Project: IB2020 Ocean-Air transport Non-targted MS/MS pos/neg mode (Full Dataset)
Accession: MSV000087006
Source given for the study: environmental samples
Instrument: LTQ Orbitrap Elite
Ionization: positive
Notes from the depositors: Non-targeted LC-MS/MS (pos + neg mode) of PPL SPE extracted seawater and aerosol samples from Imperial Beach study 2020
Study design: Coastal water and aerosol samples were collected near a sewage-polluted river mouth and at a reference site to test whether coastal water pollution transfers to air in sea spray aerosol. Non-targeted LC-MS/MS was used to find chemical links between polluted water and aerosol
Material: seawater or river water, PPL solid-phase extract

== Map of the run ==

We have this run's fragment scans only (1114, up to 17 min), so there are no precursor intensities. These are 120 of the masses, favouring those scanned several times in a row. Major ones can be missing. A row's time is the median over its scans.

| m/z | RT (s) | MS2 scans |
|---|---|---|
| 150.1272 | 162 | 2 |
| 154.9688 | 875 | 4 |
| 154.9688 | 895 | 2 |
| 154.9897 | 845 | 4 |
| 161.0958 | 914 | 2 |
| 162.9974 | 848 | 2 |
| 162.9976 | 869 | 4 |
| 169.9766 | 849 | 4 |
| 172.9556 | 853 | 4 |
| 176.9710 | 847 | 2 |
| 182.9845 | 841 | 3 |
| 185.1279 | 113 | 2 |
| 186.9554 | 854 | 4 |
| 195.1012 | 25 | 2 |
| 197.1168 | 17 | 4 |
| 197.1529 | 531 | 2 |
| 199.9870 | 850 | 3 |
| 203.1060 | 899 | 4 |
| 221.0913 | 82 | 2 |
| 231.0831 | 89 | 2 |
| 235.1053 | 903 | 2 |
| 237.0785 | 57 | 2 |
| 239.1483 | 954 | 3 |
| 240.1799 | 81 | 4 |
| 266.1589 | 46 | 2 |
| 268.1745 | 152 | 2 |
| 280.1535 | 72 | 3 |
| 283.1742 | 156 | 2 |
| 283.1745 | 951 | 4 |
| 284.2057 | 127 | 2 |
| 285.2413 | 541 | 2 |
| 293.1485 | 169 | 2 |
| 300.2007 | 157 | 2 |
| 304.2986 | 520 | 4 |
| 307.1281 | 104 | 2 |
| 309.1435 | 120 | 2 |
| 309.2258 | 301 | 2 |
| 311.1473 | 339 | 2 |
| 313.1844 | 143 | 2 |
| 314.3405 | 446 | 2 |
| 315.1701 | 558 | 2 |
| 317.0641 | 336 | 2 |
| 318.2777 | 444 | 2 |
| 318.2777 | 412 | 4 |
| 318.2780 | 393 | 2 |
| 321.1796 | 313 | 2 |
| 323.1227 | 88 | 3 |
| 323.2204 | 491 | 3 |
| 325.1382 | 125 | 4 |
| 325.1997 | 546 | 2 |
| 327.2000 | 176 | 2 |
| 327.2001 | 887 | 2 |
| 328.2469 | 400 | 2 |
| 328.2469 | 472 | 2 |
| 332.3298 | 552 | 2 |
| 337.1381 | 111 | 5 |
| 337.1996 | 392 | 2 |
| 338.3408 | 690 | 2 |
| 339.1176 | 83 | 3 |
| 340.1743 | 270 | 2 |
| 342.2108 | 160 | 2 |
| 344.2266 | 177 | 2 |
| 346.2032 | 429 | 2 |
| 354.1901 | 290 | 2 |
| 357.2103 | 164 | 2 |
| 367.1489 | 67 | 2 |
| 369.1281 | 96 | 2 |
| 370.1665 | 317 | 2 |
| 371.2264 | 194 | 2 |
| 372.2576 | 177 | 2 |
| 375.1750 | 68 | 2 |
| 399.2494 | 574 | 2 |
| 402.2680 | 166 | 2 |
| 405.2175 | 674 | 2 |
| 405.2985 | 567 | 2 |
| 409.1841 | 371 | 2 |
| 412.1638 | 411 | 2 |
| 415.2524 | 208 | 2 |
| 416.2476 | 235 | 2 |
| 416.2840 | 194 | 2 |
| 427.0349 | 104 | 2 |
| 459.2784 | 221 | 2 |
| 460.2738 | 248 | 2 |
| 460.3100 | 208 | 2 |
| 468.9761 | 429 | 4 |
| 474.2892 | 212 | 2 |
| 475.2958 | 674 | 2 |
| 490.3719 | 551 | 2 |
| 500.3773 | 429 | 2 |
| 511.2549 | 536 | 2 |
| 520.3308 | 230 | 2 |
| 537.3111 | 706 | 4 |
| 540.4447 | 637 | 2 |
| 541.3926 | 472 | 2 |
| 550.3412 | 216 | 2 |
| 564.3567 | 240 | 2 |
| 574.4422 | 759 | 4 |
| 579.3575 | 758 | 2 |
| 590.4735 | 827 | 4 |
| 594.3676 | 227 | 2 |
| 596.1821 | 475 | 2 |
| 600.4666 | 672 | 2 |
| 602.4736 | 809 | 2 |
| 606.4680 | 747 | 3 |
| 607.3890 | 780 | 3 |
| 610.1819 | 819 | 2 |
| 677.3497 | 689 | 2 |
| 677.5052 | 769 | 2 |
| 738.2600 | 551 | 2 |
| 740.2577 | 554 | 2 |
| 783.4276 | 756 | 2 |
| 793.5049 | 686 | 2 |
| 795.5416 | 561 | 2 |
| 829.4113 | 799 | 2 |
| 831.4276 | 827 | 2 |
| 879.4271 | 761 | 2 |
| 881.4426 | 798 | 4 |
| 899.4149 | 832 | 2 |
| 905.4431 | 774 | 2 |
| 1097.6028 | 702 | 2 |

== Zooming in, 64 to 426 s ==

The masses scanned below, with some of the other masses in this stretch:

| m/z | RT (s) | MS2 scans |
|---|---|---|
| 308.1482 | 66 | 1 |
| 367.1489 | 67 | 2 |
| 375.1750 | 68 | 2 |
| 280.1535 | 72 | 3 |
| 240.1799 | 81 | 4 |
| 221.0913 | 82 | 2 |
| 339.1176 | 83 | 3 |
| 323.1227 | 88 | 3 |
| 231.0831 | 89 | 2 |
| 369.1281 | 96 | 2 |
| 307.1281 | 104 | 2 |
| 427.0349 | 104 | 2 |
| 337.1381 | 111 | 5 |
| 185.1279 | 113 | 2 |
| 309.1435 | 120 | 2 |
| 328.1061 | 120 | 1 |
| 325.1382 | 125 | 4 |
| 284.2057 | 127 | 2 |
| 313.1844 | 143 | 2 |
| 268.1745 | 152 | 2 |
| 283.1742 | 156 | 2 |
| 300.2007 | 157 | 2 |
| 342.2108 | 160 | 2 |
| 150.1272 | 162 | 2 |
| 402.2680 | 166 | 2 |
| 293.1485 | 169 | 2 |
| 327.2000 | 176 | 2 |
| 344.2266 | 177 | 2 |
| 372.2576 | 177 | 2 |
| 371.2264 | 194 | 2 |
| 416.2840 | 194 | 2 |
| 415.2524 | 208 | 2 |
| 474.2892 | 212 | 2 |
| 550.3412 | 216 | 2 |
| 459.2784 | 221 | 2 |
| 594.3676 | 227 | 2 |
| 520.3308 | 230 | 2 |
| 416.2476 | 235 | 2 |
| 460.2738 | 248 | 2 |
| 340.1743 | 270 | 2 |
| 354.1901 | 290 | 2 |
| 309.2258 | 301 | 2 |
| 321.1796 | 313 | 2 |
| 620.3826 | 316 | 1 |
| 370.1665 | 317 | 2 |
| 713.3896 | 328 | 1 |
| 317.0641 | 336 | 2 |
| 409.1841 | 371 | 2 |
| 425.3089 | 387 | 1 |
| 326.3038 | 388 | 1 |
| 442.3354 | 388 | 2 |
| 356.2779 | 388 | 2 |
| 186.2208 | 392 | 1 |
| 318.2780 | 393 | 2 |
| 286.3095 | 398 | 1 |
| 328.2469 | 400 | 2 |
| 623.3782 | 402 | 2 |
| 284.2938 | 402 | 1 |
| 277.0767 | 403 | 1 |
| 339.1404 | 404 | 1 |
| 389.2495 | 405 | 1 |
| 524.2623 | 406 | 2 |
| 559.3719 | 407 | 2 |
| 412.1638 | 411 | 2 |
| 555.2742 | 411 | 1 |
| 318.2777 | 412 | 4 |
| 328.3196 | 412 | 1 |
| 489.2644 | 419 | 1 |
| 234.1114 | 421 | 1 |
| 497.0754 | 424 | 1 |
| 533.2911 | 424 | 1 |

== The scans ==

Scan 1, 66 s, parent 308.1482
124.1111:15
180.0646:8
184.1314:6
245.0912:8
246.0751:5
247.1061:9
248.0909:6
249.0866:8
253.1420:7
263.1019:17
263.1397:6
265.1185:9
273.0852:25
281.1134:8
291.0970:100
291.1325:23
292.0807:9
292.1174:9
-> Likely metal adduct ion.

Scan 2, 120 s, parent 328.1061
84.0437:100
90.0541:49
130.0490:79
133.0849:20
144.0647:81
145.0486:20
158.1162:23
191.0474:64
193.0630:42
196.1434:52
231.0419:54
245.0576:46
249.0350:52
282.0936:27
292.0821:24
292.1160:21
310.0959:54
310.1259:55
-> Mass differences fit H2O to 310.0959. By mass alone: 158.1162 C8H16NO2+, 145.0486 C6H9O4+, 144.0647 C6H10NO3+, 133.0849 C6H13O3+, 130.0490 C5H8NO3+, 90.0541 C3H8NO2+, 84.0437 C4H6NO+. No confident formula. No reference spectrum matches.

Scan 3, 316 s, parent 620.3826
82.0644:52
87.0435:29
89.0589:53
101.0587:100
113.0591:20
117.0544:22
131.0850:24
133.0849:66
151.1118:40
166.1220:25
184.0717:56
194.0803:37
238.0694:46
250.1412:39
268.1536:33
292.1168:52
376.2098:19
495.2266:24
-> By mass alone: 133.0849 C6H13O3+, 131.0850 C10H11+, 113.0591 C6H9O2+, 101.0587 C5H9O2+, 89.0589 C4H9O2+, 87.0435 C4H7O2+, 82.0644 C5H8N+. No confident formula. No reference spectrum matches.

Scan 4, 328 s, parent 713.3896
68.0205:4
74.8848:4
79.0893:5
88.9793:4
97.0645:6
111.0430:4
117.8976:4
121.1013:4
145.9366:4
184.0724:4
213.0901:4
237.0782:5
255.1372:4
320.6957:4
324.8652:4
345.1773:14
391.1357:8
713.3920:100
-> Best ion formula, uncertain: C31H62NaO16+. This ion alone may not settle the call.

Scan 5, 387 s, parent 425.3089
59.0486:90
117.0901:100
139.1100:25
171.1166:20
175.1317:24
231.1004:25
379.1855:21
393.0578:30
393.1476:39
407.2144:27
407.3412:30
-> Likely PPG (7), CC(O)COC(C)COC(C)COC(C)COC(C)COC(C)COC(C)CO (C21H44O8, [M+H]+). Likely class: Organooxygen compounds.
Ranked candidates for C21H44O8 [M+H]+: PPG (7), CC(O)COC(C)COC(C)COC(C)COC(C)COC(C)COC(C)CO 0.82 | CC(O)COCC(C)OCC(C)OCC(C)OCC(C)OCC(C)OCC(C)O 0.05 | none of these 0.13
Peak formulas, by exact mass: 59.0486 C3H7O+ | 117.0901 C6H13O2+ | 139.1100 C9H15O+ | 171.1166 C13H15+ | 175.1317 C9H19O3+

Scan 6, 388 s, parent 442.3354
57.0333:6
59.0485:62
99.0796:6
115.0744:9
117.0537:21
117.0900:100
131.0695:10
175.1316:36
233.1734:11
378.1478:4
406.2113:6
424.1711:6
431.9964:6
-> Likely PPG (7), CC(O)COC(C)COC(C)COC(C)COC(C)COC(C)COC(C)CO (C21H44O8, [M+NH4]+). Likely class: Organooxygen compounds.
Ranked candidates for C21H44O8 [M+NH4]+: PPG (7), CC(O)COC(C)COC(C)COC(C)COC(C)COC(C)COC(C)CO 0.82 | CC(O)COCC(C)OCC(C)OCC(C)OCC(C)OCC(C)OCC(C)O 0.03 | none of these 0.15
Peak formulas, by exact mass: 57.0333 C3H5O+ | 59.0485 C3H7O+ | 99.0796 C6H11O+ | 115.0744 C6H11O2+ | 117.0537 C5H9O3+ | 117.0900 C6H13O2+ | 131.0695 C6H11O3+ | 175.1316 C9H19O3+ | 233.1734 C12H25O4+

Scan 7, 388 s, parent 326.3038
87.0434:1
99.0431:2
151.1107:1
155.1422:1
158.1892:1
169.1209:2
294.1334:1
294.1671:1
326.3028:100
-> Best ion formula, uncertain: C20H40NO2+.
Peak formulas, by exact mass: 87.0434 C4H7O2+ | 99.0431 C5H7O2+ | 151.1107 C10H15O+ | 155.1422 C10H19O+ | 158.1892 C10H24N+ | 169.1209 C10H17O2+ | 326.3028 C20H40NO2+ precursor

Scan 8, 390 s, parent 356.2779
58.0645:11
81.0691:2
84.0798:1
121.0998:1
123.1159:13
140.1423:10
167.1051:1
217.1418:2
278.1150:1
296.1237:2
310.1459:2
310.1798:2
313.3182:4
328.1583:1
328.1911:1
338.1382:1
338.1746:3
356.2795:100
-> Formula candidates: C20H38NO4+ 0.80. If C20H38NO4+: fragment formulas: 217.1418 C11H21O4+, 167.1051 C10H15O2+, 140.1423 C9H18N+, 123.1159 C9H15+, 121.0998 C9H13+, 84.0798 C5H10N+, 81.0691 C6H9+, 58.0645 C3H8N+. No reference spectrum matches.

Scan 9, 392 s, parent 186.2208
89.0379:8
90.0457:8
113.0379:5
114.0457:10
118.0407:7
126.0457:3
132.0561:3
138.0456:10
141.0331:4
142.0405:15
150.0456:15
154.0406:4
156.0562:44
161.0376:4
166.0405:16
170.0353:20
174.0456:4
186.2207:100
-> No confident formula. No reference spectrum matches.

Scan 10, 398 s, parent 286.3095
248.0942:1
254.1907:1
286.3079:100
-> Best ion formula, uncertain: C18H40NO+. This scan alone may not settle the call.

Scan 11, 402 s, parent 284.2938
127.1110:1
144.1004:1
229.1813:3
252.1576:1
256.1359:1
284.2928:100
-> Best ion formula, uncertain: C18H38NO+.

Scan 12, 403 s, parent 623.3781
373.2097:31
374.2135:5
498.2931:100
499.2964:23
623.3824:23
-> Best ion formula, uncertain: C35H51N4O6+.
Peak formulas, by exact mass: 373.2097 C21H29N2O4+ | 498.2931 C28H40N3O5+ | 623.3824 C35H51N4O6+ precursor

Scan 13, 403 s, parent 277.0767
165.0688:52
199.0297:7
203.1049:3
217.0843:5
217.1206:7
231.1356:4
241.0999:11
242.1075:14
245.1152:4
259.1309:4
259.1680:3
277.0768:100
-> [M+H-H2O]+ of C19H15ClO; best candidate, uncertain: (2-Chlorophenyl)diphenylmethanol, OC(c1ccccc1)(c1ccccc1)c1ccccc1Cl. Likely class: Triphenyl compounds.
Ranked candidates: (2-Chlorophenyl)diphenylmethanol, OC(c1ccccc1)(c1ccccc1)c1ccccc1Cl as [M+H-H2O]+ 0.67 | (4-chlorophenyl)-diphenylmethanol, OC(c1ccccc1)(c1ccccc1)c1ccc(Cl)cc1 as [M+H-H2O]+ 0.07 | 9-(2-chlorophenyl)-9H-fluorene, Clc1ccccc1C1c2ccccc2-c2ccccc21 as [M+H]+ 0.07 | none of these 0.19
Peak formulas, by exact mass: 165.0688 C13H9+ | 199.0297 C13H8Cl+ | 241.0999 C19H13+ | 242.1075 C19H14+• | 277.0768 C19H14Cl+ precursor

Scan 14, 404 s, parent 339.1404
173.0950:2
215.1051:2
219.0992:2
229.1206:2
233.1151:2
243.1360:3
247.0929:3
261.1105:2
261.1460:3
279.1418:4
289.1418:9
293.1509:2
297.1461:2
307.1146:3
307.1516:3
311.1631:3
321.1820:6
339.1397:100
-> Mass differences fit CH4O to 307.1146. No confident formula. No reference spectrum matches.

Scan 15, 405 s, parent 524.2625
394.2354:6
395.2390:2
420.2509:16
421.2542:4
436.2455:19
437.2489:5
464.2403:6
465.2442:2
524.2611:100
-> Best ion formula, uncertain: C30H38NO7+.
Peak formulas, by exact mass: 394.2354 C25H32NO3+ | 420.2509 C27H34NO3+ | 436.2455 C27H34NO4+ | 464.2403 C28H34NO5+ | 524.2611 C30H38NO7+ precursor

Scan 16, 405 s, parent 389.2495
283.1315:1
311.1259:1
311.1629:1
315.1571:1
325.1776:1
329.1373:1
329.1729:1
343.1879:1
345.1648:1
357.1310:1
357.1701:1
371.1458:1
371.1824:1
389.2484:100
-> The ion is C18H38NaO7+. This ion alone may not settle the call.

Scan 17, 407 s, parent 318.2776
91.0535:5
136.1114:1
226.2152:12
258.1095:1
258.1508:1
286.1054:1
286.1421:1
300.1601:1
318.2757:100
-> C21H36NO+; most likely C21H36NO as [M]+. No structure assigned. Likely class: Benzene and substituted derivatives.
Ranked candidates for C21H36NO [M]+: CC(=O)CCCCCCCCCC[N+](C)(C)Cc1ccccc1 (in silico) 0.23 | none of these 0.77
Peak formulas, by exact mass: 91.0535 C7H7+ | 136.1114 C9H14N+ | 226.2152 C14H28NO+ | 318.2757 C21H36NO+ precursor

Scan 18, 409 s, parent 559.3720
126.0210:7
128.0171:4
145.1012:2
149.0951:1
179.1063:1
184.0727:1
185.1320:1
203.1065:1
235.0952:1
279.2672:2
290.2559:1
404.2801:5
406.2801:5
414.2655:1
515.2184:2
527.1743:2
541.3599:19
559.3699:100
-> Best ion formula, uncertain: C32H51N2O6+. This scan alone may not settle the call.
Ranked candidates for C32H50N2O6 [M+H]+: CC1(C)CC(C(CC(=O)O)NC(=O)CON=C2C=C3CCC4C(CCC5(C)C4CCC5(C)O)C3(C)CC2)CCO1 0.12 | CC1CCC2(OC1)OC1CC3C4CCC5CC(NC(=O)CC(=O)NCCO)CCC5(C)C4CC(=O)C3(C)C1C2C 0.07 | none of these 0.81
Peak formulas, by exact mass: 145.1012 C11H13+ | 149.0951 C10H13O+ | 179.1063 C11H15O2+ | 185.1320 C14H17+ | 235.0952 C13H15O4+ | 279.2672 C19H35O+ | 406.2801 C23H38N2O4+• | 541.3599 C32H49N2O5+ | 559.3699 C32H51N2O6+ precursor

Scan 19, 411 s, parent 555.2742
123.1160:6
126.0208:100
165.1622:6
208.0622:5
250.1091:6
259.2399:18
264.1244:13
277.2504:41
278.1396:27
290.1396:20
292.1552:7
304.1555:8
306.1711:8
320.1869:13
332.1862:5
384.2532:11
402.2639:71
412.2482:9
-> C24H47N2O8S2+; most likely C24H46N2O8S2 as [M+H]+. No structure assigned.
Peak formulas, by exact mass: 123.1160 C9H15+ | 126.0208 C2H8NO3S+ | 165.1622 C12H21+ | 208.0622 C7H14NO4S+ | 250.1091 C10H20NO4S+ | 259.2399 C19H31+ | 264.1244 C11H22NO4S+ | 277.2504 C19H33O+ | 278.1396 C12H24NO4S+ | 290.1396 C13H24NO4S+ | 292.1552 C13H26NO4S+ | 304.1555 C14H26NO4S+ | 306.1711 C14H28NO4S+ | 320.1869 C15H30NO4S+ | 332.1862 C16H30NO4S+ | 384.2532 C21H38NO3S+ | 402.2639 C21H40NO4S+ | 412.2482 C22H38NO4S+

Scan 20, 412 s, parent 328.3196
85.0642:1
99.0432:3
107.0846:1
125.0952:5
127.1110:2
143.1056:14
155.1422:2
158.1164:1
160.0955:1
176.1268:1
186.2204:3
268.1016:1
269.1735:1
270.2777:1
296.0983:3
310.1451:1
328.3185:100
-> Best ion formula, uncertain: C20H42NO2+.
Peak formulas, by exact mass: 85.0642 C5H9O+ | 99.0432 C5H7O2+ | 107.0846 C8H11+ | 125.0952 C8H13O+ | 127.1110 C8H15O+ | 143.1056 C8H15O2+ | 155.1422 C10H19O+ | 158.1164 C8H16NO2+ | 186.2204 C12H28N+ | 270.2777 C17H36NO+ | 328.3185 C20H42NO2+ precursor

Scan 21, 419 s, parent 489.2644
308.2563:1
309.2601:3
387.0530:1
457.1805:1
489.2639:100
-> Best ion formula, uncertain: C22H42NaO10+. This ion alone may not settle the call.

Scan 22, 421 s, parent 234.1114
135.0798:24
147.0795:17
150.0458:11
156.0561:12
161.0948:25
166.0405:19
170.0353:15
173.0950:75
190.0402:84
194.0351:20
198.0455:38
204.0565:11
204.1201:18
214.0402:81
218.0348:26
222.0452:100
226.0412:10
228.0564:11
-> The ion is C13H16NO3+. This scan alone may not settle the call.

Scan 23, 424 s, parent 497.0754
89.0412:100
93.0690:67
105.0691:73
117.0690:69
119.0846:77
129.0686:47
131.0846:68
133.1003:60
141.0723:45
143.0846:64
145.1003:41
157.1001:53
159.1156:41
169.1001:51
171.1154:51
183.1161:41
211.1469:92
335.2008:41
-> By mass alone: 171.1154 C13H15+, 169.1001 C13H13+, 159.1156 C12H15+, 157.1001 C12H13+, 145.1003 C11H13+, 143.0846 C11H11+, 133.1003 C10H13+, 131.0846 C10H11+, 129.0686 C10H9+, 119.0846 C9H11+, 117.0690 C9H9+, 105.0691 C8H9+, 93.0690 C7H9+. No confident formula. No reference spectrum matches.

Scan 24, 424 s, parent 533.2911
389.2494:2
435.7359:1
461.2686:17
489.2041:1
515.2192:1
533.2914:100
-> C24H46NaO11+; most likely C24H46O11 as [M+Na]+. No structure assigned. This scan alone may not settle the call.
Peak formulas, by exact mass: 389.2494 C18H38NaO7+ | 461.2686 C21H42NaO9+ | 533.2914 C24H46NaO11+ precursor

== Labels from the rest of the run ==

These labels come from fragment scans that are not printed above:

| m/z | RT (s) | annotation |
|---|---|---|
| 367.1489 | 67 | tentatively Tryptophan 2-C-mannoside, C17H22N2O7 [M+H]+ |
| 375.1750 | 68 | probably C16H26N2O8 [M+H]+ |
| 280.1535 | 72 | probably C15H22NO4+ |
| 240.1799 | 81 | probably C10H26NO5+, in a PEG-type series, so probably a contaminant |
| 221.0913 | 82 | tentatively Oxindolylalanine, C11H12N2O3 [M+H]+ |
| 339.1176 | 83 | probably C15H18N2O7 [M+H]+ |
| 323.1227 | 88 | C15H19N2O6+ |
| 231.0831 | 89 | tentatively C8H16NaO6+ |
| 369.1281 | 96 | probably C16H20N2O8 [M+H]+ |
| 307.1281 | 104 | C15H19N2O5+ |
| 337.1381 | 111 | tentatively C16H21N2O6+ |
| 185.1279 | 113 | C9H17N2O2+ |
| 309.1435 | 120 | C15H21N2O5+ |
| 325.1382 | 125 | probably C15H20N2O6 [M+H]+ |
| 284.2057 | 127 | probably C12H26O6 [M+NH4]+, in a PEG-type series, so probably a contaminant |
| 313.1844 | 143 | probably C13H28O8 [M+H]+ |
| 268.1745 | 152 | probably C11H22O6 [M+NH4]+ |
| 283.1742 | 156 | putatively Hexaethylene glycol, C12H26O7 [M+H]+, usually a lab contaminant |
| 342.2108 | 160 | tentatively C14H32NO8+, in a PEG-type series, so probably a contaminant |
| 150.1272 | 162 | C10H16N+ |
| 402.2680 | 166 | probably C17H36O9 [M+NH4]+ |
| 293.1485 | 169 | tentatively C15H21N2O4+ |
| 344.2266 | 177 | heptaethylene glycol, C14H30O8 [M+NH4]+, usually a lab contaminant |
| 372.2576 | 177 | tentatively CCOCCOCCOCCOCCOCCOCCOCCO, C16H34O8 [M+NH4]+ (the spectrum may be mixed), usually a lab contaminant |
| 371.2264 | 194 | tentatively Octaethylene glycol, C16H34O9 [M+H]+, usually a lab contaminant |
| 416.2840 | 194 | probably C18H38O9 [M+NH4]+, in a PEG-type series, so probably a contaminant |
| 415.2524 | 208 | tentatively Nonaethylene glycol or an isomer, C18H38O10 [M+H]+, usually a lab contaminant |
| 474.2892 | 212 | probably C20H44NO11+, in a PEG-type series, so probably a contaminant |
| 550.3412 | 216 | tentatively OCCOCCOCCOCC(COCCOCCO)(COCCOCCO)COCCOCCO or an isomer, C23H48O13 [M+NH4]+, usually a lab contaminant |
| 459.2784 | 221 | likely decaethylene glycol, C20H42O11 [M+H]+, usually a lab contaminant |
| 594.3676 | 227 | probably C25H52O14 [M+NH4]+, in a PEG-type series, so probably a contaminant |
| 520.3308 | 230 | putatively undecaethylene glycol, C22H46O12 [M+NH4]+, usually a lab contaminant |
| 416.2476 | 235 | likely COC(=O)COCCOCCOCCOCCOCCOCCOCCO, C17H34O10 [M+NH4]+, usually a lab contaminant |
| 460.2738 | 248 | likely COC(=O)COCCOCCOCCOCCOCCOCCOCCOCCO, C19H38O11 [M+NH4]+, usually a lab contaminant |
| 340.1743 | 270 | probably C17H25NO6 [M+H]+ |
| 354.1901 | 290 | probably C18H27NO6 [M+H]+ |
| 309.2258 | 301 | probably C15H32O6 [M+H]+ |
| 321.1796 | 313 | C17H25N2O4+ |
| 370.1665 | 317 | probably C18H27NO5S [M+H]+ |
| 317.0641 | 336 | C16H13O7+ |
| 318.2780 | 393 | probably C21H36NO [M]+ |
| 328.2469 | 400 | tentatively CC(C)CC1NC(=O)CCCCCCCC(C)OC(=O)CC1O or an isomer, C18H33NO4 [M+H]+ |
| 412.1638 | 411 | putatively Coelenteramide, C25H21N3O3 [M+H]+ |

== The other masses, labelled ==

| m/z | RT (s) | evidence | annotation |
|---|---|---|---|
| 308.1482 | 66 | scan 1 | probably a metal adduct ion |
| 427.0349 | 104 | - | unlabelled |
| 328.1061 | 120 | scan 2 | unlabelled |
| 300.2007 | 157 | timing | probably [M+NH4]+ of the molecule that gives 283.1742 (putatively Hexaethylene glycol), usually a lab contaminant |
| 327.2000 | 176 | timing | probably [M+H]+ of the molecule that gives 344.2266 (heptaethylene glycol), usually a lab contaminant |
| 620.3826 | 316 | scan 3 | unlabelled |
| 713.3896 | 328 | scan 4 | tentatively C31H62NaO16+ |
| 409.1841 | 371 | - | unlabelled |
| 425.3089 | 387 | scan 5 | likely PPG (7), C21H44O8 [M+H]+, usually a lab contaminant |
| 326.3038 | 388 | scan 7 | tentatively C20H40NO2+ |
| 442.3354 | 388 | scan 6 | likely PPG (7), C21H44O8 [M+NH4]+, usually a lab contaminant |
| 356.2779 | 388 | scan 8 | unlabelled |
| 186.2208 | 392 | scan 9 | unlabelled |
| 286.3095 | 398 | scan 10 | tentatively C18H40NO+ |
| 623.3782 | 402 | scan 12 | tentatively C35H51N4O6+ |
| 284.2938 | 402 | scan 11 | tentatively C18H38NO+ |
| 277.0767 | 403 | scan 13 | tentatively (2-Chlorophenyl)diphenylmethanol, C19H15ClO [M+H-H2O]+ |
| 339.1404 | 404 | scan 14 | unlabelled |
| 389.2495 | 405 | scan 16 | probably C18H38NaO7+ |
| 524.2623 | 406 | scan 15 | tentatively C30H38NO7+ |
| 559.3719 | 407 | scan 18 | tentatively C32H51N2O6+ |
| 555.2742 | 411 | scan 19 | probably C24H46N2O8S2 [M+H]+ |
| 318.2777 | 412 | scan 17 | probably C21H36NO [M]+ |
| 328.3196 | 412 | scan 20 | tentatively C20H42NO2+ |
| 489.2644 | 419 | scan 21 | tentatively C22H42NaO10+ |
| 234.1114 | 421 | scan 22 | probably C13H16NO3+ |
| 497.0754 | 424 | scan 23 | unlabelled |
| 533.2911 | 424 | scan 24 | probably C24H46O11 [M+Na]+ |

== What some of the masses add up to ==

- At 156 s, 2 masses probably come from one molecule, putatively Hexaethylene glycol (C12H26O7), usually a lab contaminant: 283.1742 [M+H]+ and 300.2007 [M+NH4]+.
- At 177 s, 2 masses probably come from one molecule, heptaethylene glycol (C14H30O8), usually a lab contaminant: 344.2266 [M+NH4]+ and 327.2000 [M+H]+.